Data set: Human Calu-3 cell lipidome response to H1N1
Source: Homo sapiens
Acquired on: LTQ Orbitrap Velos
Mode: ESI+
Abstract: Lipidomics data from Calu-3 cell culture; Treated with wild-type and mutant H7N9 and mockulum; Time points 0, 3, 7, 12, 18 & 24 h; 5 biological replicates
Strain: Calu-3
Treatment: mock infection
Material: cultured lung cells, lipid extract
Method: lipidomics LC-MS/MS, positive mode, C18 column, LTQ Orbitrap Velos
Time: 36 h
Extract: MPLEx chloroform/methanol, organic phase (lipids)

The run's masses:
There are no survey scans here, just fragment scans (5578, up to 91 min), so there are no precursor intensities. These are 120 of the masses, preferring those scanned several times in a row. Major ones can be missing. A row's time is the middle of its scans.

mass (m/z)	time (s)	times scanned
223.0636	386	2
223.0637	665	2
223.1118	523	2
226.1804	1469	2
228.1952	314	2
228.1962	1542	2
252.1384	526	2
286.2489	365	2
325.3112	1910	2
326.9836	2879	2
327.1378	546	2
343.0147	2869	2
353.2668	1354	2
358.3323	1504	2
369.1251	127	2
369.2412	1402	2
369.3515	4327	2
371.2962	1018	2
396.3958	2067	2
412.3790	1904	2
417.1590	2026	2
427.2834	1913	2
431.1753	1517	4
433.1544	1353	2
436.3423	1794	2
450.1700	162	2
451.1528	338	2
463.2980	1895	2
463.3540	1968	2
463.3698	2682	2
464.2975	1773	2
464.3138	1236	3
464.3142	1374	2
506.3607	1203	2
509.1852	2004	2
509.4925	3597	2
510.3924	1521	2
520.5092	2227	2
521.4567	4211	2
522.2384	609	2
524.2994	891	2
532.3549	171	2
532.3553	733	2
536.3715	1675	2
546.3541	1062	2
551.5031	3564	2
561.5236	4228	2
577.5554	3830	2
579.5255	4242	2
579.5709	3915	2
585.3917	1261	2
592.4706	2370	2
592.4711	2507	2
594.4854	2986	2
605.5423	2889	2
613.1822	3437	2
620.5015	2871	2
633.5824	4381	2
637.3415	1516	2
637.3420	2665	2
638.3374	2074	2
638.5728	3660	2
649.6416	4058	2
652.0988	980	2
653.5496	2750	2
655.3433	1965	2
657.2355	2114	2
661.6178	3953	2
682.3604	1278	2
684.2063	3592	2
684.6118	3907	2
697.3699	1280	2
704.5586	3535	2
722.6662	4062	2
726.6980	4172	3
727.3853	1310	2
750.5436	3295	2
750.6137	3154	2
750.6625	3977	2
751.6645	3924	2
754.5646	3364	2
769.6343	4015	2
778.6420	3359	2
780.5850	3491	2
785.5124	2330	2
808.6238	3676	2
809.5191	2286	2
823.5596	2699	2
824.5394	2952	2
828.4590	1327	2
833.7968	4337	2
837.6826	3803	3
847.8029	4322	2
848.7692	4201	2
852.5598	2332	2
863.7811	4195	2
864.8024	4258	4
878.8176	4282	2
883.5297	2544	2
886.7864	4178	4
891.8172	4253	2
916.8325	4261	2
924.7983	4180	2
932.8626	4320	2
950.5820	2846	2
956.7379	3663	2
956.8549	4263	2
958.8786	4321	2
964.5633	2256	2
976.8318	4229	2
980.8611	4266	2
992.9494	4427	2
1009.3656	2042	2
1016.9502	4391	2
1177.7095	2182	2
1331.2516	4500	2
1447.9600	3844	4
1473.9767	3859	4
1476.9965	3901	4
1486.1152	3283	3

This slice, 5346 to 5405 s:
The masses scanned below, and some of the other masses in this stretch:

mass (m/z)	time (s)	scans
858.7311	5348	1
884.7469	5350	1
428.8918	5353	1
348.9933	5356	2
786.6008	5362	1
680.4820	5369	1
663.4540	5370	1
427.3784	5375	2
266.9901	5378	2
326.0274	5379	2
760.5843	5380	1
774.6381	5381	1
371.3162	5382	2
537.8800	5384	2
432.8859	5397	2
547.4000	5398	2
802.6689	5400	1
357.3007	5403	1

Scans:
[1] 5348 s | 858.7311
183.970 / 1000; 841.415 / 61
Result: Tentative composition C50H101NO7P+. This ion alone may not settle the call. Much of the strong signal is not assigned to this ion.

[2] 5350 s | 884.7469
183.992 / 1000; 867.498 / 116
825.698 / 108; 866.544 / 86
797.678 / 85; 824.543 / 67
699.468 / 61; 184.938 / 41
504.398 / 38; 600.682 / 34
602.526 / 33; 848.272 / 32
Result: Tentatively the lipid PC O-44:2 (C52H102NO7P, [M+H]+). This scan alone may not settle the call. (p = 0.69).
Peak formulas, by exact mass: m/z 183.992 C7H5O4P+• | m/z 797.678 C48H94O6P+

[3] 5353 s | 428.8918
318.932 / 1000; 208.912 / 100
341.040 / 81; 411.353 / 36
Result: Likely inorganic or metal-containing ion. (p = 0.80)

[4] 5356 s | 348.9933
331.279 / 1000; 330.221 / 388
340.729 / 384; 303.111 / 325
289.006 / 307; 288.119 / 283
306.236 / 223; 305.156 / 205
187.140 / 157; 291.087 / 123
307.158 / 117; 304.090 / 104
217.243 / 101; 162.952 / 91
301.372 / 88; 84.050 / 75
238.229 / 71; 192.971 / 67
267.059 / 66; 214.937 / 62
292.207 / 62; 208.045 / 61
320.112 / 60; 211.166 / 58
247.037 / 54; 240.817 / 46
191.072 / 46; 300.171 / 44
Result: Likely inorganic or metal-containing ion. This scan alone may not settle the call. (p = 0.78)

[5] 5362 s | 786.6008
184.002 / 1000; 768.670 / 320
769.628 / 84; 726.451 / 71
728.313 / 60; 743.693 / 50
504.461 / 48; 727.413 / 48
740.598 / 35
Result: Tentative composition C44H85NO8P+. (p = 0.64). Class: Glycerophospholipids.
Peak formulas, by exact mass: m/z 184.002 C3H7NO6P+ | m/z 504.461 C29H62NO5+

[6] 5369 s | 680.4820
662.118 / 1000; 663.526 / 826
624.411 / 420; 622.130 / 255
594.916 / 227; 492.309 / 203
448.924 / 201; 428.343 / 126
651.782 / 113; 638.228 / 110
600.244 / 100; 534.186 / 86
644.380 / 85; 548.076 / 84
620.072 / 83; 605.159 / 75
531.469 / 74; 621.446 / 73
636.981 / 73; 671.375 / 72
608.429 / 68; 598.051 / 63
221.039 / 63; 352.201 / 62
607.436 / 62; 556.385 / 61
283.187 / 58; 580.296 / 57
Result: Tentative composition C42H67NO4P+. This ion alone may not settle the call.

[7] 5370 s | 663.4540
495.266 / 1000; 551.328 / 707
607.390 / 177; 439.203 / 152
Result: Likely Tris(2,4-di-tert-butylphenyl)phosphate, CC(C)(C)c1ccc(OP(=O)(Oc2ccc(C(C)(C)C)cc2C(C)(C)C)Oc2ccc(C(C)(C)C)cc2C(C)(C)C)c(C(C)(C)C)c1 (C42H63O4P, [M+H]+). (p = 0.80). Class: Organic phosphoric acids and derivatives.
Peak formulas, by exact mass: m/z 439.203 C26H32O4P+ | m/z 495.266 C30H40O4P+ | m/z 551.328 C34H48O4P+ | m/z 607.390 C38H56O4P+
Chance of each structure for C42H63O4P [M+H]+: Tris(2,4-di-tert-butylphenyl)phosphate, CC(C)(C)c1ccc(OP(=O)(Oc2ccc(C(C)(C)C)cc2C(C)(C)C)Oc2ccc(C(C)(C)C)cc2C(C)(C)C)c(C(C)(C)C)c1: 0.80 | tris(3,5-ditert-butylphenyl) phosphate, CC(C)(C)c1cc(OP(=O)(Oc2cc(C(C)(C)C)cc(C(C)(C)C)c2)Oc2cc(C(C)(C)C)cc(C(C)(C)C)c2)cc(C(C)(C)C)c1: 0.04 | something else: 0.16

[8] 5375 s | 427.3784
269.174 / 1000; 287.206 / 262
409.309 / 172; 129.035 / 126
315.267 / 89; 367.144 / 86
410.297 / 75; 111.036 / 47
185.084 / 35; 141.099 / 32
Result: Composition C26H51O4+; not identified further. This scan alone may not settle the call. Much of the strong signal is not assigned to this ion.

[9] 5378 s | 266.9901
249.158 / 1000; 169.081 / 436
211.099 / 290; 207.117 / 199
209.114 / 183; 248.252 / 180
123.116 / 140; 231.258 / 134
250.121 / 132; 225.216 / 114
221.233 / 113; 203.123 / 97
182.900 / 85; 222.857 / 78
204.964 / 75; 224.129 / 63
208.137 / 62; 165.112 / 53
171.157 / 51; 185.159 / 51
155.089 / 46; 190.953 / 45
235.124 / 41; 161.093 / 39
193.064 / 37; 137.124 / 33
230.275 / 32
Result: Likely inorganic or metal-containing ion. This scan alone may not settle the call. (p = 0.78)

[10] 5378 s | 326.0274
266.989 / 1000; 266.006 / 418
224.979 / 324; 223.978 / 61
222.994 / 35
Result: Likely inorganic or metal-containing ion. This scan alone may not settle the call. (p = 0.78)

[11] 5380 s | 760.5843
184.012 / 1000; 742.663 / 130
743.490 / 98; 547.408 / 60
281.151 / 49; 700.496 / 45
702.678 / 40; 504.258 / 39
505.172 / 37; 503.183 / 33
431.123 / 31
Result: Tentative composition C42H83NO8P+. This scan alone may not settle the call.

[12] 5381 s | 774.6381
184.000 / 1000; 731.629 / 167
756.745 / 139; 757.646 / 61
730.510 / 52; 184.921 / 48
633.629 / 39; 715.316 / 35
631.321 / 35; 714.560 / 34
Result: Tentative composition C44H89NO7P+. (p = 0.50).
Peak formulas, by exact mass: m/z 184.000 C3H7NO6P+ | m/z 731.629 C43H88O6P+

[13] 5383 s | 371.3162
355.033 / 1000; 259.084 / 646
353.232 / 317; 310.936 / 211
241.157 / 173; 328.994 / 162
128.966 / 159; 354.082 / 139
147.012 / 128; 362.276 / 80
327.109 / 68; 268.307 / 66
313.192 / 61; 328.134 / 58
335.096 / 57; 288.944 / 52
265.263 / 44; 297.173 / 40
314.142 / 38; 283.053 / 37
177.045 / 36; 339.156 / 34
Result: Composition C22H43O4+; not identified further. This scan alone may not settle the call. Much of the strong signal is not assigned to this ion.

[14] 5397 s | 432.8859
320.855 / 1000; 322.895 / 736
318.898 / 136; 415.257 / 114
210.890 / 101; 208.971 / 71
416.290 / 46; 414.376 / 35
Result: Likely inorganic or metal-containing ion. This scan alone may not settle the call. (p = 0.78)

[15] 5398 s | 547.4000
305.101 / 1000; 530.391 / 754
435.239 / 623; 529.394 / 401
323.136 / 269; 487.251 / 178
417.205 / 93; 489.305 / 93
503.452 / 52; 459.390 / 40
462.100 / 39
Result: Composition C33H55O6+; not identified further. This scan alone may not settle the call. Much of the strong signal is not assigned to this ion.

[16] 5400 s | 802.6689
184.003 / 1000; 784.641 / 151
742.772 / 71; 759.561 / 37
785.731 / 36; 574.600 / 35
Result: Tentative composition C46H93NO7P+. This scan alone may not settle the call.

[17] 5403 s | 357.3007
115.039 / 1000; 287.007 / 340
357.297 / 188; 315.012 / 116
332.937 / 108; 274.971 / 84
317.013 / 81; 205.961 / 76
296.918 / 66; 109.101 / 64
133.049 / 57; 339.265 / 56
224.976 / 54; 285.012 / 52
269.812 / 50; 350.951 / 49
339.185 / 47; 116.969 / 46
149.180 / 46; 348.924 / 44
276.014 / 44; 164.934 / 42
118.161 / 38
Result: C21H41O4+; most likely C21H40O4 as [M+H]+. No structure assigned. (p = 0.79). Class: Fatty Acyls.
Peak formulas, by exact mass: m/z 109.101 C8H13+ | m/z 115.039 C5H7O3+ | m/z 133.049 C5H9O4+ | m/z 357.297 C21H41O4+ precursor
Chance of each structure for C21H40O4 [M+H]+: 5-hexadecoxy-5-oxopentanoic acid, CCCCCCCCCCCCCCCCOC(=O)CCCC(=O)O: 0.13 | bis(2-ethylhexyl) pentanedioate, CCCCC(CC)COC(=O)CCCC(=O)OCC(CC)CCCC: 0.07 | something else: 0.80

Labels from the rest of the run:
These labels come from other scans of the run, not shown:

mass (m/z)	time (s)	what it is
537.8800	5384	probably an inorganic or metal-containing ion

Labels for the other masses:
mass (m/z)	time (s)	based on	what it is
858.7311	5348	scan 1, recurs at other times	tentatively C50H101NO7P+ (the spectrum may be mixed) (perhaps background, or a peak's tail)
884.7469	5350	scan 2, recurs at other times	tentatively PC O-44:2, C52H102NO7P [M+H]+ (perhaps background, or a peak's tail)
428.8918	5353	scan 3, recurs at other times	probably an inorganic or metal-containing ion (perhaps background, or a peak's tail)
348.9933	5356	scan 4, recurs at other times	probably an inorganic or metal-containing ion (perhaps background, or a peak's tail)
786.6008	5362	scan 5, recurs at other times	tentatively C44H85NO8P+ (perhaps background, or a peak's tail)
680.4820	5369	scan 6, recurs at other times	tentatively C42H67NO4P+ (perhaps background, or a peak's tail)
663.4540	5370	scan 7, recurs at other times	likely Tris(2,4-di-tert-butylphenyl)phosphate, C42H63O4P [M+H]+, usually a lab contaminant (perhaps background, or a peak's tail)
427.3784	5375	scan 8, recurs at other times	probably C26H51O4+ (the spectrum may be mixed) (perhaps background, or a peak's tail)
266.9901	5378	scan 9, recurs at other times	probably an inorganic or metal-containing ion (perhaps background, or a peak's tail)
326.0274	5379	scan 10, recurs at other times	probably an inorganic or metal-containing ion (perhaps background, or a peak's tail)
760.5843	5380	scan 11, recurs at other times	tentatively C42H83NO8P+ (perhaps background, or a peak's tail)
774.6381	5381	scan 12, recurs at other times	tentatively C44H89NO7P+ (perhaps background, or a peak's tail)
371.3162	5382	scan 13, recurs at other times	probably C22H43O4+ (the spectrum may be mixed) (perhaps background, or a peak's tail)
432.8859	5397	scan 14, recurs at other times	probably an inorganic or metal-containing ion (perhaps background, or a peak's tail)
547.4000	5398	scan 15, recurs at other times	probably C33H55O6+ (the spectrum may be mixed) (perhaps background, or a peak's tail)
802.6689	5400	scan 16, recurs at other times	tentatively C46H93NO7P+ (perhaps background, or a peak's tail)
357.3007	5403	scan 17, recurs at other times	probably C21H40O4 [M+H]+ (perhaps background, or a peak's tail)